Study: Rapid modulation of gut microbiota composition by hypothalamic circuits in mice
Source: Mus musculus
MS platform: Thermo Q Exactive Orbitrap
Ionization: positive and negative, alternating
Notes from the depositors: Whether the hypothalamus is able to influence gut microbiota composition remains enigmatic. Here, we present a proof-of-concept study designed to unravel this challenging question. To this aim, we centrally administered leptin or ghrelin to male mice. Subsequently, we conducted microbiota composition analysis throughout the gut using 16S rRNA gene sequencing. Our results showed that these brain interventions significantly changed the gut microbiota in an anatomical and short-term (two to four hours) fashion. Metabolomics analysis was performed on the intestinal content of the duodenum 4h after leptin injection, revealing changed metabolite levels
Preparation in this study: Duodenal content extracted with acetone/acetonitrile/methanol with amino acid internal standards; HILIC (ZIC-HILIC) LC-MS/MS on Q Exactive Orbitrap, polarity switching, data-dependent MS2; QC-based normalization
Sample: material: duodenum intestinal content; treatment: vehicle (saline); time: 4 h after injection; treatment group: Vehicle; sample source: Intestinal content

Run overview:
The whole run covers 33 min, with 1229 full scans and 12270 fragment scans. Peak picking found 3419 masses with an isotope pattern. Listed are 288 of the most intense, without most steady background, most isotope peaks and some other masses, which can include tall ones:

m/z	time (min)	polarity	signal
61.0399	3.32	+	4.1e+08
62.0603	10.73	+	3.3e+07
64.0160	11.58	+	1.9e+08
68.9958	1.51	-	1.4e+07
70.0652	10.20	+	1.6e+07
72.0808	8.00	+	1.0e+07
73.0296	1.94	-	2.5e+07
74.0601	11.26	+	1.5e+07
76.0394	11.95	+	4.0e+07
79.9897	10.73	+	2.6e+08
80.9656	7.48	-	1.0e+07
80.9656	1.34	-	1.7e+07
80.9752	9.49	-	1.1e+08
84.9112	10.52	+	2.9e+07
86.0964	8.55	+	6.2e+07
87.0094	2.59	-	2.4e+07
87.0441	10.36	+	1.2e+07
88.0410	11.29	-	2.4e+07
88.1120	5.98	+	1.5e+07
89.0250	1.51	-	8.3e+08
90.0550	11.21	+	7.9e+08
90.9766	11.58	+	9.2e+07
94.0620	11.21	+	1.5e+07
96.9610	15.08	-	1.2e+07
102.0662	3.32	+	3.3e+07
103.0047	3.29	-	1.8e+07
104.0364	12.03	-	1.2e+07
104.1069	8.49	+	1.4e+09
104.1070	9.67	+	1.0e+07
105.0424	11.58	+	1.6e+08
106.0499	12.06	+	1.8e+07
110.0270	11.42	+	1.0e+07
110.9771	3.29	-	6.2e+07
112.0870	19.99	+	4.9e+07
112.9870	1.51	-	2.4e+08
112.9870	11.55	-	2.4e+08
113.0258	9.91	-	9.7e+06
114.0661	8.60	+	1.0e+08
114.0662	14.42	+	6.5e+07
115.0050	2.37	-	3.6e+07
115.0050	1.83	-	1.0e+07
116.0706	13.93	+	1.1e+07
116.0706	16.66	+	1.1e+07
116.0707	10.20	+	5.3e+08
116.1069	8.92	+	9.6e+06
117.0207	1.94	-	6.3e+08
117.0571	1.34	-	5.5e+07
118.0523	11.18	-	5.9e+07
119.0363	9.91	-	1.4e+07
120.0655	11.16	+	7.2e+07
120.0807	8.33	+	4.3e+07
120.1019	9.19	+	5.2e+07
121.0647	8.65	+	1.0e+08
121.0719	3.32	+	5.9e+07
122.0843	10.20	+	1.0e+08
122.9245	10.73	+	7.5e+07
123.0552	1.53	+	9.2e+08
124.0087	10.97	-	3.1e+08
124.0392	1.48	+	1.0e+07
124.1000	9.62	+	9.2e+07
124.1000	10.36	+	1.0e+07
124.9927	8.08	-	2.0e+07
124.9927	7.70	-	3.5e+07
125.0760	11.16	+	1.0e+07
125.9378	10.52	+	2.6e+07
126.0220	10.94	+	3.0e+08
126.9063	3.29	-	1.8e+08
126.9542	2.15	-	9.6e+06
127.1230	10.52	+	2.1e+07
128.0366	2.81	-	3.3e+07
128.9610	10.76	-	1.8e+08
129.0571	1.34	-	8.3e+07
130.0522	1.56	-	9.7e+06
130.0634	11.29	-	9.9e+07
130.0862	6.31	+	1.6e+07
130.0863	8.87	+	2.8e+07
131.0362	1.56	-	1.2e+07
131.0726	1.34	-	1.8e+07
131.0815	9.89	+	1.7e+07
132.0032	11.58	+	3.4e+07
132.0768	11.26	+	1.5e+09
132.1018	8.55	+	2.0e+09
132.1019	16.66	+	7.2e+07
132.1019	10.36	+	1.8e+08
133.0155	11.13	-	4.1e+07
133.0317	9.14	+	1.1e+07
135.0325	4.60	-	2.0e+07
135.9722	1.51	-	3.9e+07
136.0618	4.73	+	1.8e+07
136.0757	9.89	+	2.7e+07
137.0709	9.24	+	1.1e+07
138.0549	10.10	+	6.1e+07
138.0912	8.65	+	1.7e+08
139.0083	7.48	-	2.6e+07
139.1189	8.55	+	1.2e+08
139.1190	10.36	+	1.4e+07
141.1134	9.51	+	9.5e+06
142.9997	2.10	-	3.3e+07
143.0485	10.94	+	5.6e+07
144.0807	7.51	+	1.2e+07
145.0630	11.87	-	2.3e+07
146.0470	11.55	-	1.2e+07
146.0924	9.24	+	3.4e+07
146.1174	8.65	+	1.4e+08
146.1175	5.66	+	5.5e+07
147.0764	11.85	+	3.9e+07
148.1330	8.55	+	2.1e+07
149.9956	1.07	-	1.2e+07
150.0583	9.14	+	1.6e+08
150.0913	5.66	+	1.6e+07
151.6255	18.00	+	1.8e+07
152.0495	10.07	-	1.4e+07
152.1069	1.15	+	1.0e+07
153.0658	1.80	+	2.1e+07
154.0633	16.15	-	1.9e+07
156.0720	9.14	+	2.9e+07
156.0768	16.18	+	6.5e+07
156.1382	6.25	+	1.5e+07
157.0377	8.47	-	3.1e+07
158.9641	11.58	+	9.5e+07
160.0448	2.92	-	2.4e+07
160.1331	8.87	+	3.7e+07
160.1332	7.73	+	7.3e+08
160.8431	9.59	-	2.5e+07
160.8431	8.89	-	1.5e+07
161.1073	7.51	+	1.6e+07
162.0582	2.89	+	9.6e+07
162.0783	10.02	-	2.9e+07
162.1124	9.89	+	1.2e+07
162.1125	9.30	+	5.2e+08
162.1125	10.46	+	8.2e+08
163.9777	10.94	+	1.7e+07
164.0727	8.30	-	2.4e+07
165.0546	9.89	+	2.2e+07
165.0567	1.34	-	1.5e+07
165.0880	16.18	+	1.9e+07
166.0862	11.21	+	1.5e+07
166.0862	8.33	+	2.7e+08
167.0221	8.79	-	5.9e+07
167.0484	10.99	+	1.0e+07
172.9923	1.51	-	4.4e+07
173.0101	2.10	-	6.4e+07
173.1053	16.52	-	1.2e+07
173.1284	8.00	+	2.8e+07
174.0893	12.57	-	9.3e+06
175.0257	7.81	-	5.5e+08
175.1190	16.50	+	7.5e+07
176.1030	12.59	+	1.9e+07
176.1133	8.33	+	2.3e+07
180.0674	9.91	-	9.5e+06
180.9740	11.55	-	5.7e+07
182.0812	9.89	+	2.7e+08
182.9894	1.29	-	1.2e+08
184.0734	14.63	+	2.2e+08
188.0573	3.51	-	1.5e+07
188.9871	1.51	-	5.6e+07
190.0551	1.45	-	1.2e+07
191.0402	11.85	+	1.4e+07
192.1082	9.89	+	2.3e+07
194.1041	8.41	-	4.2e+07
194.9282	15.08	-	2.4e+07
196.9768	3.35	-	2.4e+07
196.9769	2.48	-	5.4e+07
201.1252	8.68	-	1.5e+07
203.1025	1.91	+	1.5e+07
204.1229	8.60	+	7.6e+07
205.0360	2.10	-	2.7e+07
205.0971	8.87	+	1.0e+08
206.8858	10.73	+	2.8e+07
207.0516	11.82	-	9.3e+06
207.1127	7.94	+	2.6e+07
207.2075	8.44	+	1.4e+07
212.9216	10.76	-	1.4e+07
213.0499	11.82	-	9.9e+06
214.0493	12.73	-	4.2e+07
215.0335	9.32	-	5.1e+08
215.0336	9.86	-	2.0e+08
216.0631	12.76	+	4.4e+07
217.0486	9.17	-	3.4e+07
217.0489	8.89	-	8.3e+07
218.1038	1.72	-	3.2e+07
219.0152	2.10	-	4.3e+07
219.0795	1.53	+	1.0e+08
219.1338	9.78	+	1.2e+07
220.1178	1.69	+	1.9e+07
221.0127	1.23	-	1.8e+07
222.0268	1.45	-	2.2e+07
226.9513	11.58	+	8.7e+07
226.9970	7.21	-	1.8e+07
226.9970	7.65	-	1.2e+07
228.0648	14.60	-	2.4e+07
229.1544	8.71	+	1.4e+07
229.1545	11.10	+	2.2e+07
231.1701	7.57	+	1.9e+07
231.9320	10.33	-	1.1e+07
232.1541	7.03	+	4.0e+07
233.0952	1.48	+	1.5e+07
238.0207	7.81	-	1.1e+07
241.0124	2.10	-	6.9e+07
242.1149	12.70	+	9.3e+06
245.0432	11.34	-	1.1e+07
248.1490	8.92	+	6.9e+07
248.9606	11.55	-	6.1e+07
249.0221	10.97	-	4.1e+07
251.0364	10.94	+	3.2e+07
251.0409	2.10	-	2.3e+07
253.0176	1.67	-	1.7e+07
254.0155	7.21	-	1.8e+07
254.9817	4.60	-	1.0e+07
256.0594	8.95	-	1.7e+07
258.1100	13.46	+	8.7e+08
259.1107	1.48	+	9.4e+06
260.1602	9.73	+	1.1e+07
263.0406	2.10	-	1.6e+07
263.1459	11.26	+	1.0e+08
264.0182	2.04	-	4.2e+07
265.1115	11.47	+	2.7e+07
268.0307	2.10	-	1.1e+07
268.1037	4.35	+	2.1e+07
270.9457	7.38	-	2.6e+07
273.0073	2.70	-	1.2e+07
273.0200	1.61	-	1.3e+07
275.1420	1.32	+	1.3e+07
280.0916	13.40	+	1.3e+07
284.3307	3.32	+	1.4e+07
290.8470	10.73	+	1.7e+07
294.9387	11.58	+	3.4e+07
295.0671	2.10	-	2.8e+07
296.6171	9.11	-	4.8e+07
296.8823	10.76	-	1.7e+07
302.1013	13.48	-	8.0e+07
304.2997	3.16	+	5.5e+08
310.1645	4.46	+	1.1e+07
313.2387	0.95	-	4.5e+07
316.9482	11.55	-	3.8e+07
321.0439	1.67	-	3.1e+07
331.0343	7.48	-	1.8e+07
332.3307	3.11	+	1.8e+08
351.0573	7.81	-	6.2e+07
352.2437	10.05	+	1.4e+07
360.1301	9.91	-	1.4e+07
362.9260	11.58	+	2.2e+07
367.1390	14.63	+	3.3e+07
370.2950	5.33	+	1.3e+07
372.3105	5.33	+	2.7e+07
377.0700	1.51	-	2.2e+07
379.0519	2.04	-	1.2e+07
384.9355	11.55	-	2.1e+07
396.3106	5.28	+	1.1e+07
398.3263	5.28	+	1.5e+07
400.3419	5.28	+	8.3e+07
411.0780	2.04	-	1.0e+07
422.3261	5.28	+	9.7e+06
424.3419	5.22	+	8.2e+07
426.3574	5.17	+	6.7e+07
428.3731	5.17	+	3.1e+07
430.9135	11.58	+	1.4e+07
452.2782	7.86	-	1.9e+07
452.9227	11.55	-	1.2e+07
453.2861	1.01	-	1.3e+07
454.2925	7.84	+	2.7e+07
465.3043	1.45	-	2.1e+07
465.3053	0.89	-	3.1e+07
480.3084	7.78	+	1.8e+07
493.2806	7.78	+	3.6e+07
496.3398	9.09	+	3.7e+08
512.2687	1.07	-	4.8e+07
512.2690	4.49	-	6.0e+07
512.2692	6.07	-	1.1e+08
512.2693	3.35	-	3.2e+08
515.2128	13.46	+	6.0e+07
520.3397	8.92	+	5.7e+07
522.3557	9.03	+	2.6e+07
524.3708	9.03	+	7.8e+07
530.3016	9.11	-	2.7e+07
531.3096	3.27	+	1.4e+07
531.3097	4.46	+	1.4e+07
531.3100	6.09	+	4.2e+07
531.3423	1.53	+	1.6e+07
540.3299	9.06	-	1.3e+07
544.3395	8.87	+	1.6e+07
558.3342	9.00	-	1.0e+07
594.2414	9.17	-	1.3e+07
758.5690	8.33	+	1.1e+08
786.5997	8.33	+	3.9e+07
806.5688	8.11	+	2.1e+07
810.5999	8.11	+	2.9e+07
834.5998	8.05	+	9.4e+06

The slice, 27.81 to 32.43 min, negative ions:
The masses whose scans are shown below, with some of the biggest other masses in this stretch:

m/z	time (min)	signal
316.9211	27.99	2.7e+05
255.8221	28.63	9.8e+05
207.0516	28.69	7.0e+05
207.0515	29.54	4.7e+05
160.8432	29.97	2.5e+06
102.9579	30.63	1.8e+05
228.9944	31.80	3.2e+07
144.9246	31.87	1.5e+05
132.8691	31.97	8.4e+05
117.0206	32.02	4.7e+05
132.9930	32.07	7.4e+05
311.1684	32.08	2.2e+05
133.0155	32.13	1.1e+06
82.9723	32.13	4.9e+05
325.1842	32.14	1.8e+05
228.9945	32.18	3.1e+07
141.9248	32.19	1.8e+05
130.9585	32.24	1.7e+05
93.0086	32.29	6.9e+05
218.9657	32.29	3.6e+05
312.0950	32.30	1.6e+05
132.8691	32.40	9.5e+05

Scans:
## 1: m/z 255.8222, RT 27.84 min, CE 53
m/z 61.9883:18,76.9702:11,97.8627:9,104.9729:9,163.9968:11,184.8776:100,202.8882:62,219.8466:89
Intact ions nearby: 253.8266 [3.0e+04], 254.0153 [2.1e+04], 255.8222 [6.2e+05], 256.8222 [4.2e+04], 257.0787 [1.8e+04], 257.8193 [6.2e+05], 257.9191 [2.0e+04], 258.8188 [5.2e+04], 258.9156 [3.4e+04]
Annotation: Likely inorganic or metal-containing ion.

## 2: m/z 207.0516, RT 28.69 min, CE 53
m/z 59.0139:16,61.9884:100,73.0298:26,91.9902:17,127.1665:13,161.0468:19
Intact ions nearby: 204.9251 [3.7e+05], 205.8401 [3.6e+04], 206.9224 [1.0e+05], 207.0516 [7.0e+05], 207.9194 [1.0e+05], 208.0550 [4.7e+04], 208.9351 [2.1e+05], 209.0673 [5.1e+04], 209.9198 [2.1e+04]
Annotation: Neutral losses: CH2O2 to 161.0468. Low-mass fragments fit 161.0468 C7H5N4O-, 73.0298 C3H5O2-, 59.0139 C2H3O2-. No formula scored well. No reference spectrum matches.

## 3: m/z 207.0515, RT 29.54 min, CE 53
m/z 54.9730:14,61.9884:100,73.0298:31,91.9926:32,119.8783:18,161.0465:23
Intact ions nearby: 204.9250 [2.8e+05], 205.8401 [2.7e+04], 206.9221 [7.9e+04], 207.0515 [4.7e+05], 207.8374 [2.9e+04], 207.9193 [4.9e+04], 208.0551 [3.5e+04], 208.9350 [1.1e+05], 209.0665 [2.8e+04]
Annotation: Neutral losses: CH2O2 to 161.0465. Low-mass fragments fit 73.0298 C3H5O2-. No formula scored well. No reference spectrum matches.

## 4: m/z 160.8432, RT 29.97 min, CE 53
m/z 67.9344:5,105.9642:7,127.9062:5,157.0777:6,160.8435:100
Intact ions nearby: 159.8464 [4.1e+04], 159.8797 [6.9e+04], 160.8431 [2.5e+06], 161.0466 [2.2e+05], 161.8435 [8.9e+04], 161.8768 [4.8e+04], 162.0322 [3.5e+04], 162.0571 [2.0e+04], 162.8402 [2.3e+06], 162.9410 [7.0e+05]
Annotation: Likely inorganic or metal-containing ion.

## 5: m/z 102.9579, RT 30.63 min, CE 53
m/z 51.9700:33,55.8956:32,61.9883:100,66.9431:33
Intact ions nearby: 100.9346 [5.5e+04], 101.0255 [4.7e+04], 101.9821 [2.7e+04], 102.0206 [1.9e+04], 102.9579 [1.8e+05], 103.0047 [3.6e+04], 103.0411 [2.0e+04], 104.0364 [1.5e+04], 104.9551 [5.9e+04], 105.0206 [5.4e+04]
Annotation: Likely inorganic or metal-containing ion.

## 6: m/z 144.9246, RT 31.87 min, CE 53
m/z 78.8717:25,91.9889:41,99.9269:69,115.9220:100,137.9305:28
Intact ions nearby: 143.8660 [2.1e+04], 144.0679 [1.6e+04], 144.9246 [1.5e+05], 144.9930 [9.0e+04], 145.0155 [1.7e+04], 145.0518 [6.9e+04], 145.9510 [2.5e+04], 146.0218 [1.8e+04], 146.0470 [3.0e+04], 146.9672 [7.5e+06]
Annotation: Likely inorganic or metal-containing ion. The spectrum may be mixed.

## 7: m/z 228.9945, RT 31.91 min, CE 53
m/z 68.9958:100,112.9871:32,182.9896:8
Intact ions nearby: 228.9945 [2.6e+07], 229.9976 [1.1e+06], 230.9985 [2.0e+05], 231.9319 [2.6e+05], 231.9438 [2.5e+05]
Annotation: Assigned ions: 182.9896 C3HF6O2-, 68.9958 CF3-. Tentative composition C4H3F6O4-.

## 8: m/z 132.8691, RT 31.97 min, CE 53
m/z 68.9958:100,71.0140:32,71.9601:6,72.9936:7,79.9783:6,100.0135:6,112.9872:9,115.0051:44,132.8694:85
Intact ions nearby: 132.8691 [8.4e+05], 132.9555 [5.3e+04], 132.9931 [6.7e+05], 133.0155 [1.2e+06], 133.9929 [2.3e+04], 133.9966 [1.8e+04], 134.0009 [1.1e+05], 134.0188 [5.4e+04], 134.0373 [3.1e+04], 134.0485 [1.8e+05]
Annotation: No formula scored well. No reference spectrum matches. The spectrum may be mixed.

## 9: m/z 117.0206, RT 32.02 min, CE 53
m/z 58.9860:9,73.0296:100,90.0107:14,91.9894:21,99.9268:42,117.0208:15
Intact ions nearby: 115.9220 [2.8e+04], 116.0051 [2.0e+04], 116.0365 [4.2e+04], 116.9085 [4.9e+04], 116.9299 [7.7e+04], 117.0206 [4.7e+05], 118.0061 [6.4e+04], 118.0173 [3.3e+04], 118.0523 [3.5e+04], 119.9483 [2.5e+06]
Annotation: Likely inorganic or metal-containing ion. This scan alone may not settle the call.

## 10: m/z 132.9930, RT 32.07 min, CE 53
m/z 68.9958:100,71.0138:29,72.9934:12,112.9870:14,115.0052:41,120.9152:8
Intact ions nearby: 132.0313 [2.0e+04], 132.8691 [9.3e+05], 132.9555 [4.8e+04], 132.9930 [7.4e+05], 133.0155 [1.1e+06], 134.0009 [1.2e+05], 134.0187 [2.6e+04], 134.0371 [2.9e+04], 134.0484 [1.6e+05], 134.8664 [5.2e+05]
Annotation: Low-mass fragments fit 71.0138 C3H3O2-. No formula scored well. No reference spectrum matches. The spectrum may be mixed.

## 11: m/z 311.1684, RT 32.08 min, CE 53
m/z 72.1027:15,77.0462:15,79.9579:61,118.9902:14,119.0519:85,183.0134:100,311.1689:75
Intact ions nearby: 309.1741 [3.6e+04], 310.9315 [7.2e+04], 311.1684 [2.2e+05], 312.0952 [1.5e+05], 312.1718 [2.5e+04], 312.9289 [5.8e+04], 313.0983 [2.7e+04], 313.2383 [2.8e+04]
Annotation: Likely formula C17H28O3S ([M-H]-, ion C17H27O3S-).

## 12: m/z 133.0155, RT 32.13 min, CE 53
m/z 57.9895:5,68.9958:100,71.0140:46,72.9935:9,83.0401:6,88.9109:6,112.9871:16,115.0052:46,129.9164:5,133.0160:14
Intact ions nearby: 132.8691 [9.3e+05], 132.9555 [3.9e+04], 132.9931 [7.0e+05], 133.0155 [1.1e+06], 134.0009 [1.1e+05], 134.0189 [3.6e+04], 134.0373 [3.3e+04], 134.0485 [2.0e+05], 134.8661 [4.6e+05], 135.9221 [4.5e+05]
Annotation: Tentative composition C5HN4O-. This scan alone may not settle the call. The spectrum may be mixed.

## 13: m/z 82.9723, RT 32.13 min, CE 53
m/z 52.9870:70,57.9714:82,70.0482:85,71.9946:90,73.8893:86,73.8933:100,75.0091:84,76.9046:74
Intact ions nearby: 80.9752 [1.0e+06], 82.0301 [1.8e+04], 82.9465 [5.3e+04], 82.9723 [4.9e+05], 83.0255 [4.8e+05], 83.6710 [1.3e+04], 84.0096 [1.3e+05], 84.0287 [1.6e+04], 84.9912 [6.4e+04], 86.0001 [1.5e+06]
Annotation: Likely inorganic or metal-containing ion. The spectrum may be mixed.

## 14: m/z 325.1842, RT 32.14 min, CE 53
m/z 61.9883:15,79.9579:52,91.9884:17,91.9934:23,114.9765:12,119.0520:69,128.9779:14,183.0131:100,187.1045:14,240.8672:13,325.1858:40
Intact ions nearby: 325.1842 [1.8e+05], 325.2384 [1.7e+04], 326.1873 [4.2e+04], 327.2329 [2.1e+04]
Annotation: Ion formula C18H29O3S-; adduct and structure open. Likely class: Benzene and substituted derivatives. This scan alone may not settle the call.

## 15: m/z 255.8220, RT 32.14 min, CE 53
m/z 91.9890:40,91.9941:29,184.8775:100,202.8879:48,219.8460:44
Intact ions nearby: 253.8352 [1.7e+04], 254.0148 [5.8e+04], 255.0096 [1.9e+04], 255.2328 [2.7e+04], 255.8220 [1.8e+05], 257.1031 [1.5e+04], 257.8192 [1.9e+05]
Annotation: Likely inorganic or metal-containing ion.

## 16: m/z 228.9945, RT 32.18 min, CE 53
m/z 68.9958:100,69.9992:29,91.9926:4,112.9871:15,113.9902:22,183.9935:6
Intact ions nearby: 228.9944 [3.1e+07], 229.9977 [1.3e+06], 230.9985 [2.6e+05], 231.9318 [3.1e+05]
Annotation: Ion formula C4H3F6O4-; adduct and structure open. This scan alone may not settle the call.

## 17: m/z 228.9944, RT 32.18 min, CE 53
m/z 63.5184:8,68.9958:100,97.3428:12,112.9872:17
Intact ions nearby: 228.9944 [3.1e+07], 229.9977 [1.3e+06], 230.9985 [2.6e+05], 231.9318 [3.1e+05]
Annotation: Ion formula C4H3F6O4-; adduct and structure open. Likely class: Organooxygen compounds. This scan alone may not settle the call.

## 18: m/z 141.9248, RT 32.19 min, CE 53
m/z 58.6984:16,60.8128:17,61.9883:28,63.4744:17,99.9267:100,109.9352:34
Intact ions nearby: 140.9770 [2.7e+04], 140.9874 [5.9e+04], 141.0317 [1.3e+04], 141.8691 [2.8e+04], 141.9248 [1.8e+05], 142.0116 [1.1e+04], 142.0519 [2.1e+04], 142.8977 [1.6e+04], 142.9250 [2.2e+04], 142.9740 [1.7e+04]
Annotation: Likely inorganic or metal-containing ion. This scan alone may not settle the call.

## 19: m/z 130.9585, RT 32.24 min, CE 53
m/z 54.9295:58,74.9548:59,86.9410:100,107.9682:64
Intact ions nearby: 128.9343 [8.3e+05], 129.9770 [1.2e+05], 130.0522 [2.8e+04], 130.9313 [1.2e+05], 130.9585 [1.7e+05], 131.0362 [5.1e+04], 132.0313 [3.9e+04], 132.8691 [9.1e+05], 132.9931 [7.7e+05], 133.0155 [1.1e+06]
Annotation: Likely inorganic or metal-containing ion. The spectrum may be mixed.

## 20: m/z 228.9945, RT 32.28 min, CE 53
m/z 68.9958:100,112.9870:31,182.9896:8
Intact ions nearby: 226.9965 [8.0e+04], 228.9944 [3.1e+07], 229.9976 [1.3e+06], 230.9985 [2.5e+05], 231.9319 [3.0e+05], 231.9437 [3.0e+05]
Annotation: Fragments: 182.9896 C3HF6O2-, 68.9958 CF3-. Tentative composition C4H3F6O4-.

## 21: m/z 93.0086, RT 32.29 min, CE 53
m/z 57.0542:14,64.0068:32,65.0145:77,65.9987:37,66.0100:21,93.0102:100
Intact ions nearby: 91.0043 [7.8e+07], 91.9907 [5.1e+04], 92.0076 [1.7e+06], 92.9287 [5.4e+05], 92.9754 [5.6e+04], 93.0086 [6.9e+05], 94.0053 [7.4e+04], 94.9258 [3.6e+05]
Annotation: Neutral losses: HCN to 65.9987, CO to 65.0145. No formula scored well. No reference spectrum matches.

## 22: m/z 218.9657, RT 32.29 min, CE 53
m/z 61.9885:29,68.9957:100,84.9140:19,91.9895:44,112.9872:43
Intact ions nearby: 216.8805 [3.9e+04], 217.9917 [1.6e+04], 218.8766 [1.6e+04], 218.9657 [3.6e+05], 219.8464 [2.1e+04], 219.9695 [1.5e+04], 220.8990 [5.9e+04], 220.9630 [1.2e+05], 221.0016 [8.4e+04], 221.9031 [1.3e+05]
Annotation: Tentative composition C3H2ClF6O2-. This scan alone may not settle the call. Much of the strong signal is not assigned to this ion.

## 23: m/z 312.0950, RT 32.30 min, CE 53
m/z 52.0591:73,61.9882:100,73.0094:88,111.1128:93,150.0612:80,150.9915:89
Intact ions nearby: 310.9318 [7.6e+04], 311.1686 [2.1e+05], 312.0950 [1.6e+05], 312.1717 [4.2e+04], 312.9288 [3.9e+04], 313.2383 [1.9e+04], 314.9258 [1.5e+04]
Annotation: Tentative composition C11H14N5O6-. This scan alone may not settle the call.

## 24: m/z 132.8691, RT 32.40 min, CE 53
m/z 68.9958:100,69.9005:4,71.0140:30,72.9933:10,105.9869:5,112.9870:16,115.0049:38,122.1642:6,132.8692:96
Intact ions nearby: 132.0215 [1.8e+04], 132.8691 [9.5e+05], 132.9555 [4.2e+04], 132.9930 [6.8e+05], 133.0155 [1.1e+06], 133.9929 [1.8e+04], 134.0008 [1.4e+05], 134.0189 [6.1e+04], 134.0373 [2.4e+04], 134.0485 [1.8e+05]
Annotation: No formula scored well. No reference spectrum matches. The spectrum may be mixed.

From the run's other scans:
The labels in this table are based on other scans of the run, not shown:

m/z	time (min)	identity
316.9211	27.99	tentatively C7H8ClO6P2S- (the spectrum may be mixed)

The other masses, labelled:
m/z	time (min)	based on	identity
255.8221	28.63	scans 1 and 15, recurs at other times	probably an inorganic or metal-containing ion (perhaps background, or a peak's tail)
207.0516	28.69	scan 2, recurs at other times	unlabelled (perhaps background, or a peak's tail)
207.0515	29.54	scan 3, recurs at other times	unlabelled (perhaps background, or a peak's tail)
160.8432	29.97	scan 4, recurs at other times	probably an inorganic or metal-containing ion (perhaps background, or a peak's tail)
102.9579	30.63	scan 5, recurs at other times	probably an inorganic or metal-containing ion (perhaps background, or a peak's tail)
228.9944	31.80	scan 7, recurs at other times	tentatively C4H3F6O4- (perhaps background, or a peak's tail)
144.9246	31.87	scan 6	probably an inorganic or metal-containing ion
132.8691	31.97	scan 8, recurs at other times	unlabelled (perhaps background, or a peak's tail)
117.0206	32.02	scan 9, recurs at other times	probably an inorganic or metal-containing ion (perhaps background, or a peak's tail)
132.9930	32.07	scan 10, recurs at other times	unlabelled (perhaps background, or a peak's tail)
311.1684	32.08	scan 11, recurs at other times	probably C17H28O3S [M-H]- (perhaps background, or a peak's tail)
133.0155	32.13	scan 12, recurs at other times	tentatively C5HN4O- (the spectrum may be mixed) (perhaps background, or a peak's tail)
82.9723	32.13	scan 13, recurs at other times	probably an inorganic or metal-containing ion (perhaps background, or a peak's tail)
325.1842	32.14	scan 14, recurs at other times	probably C18H29O3S- (perhaps background, or a peak's tail)
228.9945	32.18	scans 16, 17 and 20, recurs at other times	probably C4H3F6O4- (perhaps background, or a peak's tail)
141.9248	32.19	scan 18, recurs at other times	probably an inorganic or metal-containing ion (perhaps background, or a peak's tail)
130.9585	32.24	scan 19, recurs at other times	probably an inorganic or metal-containing ion (perhaps background, or a peak's tail)
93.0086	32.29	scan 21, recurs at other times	unlabelled (perhaps background, or a peak's tail)
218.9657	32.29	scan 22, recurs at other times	tentatively C3H2ClF6O2- (the spectrum may be mixed) (perhaps background, or a peak's tail)
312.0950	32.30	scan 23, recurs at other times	tentatively C11H14N5O6- (perhaps background, or a peak's tail)
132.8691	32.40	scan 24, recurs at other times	unlabelled (perhaps background, or a peak's tail)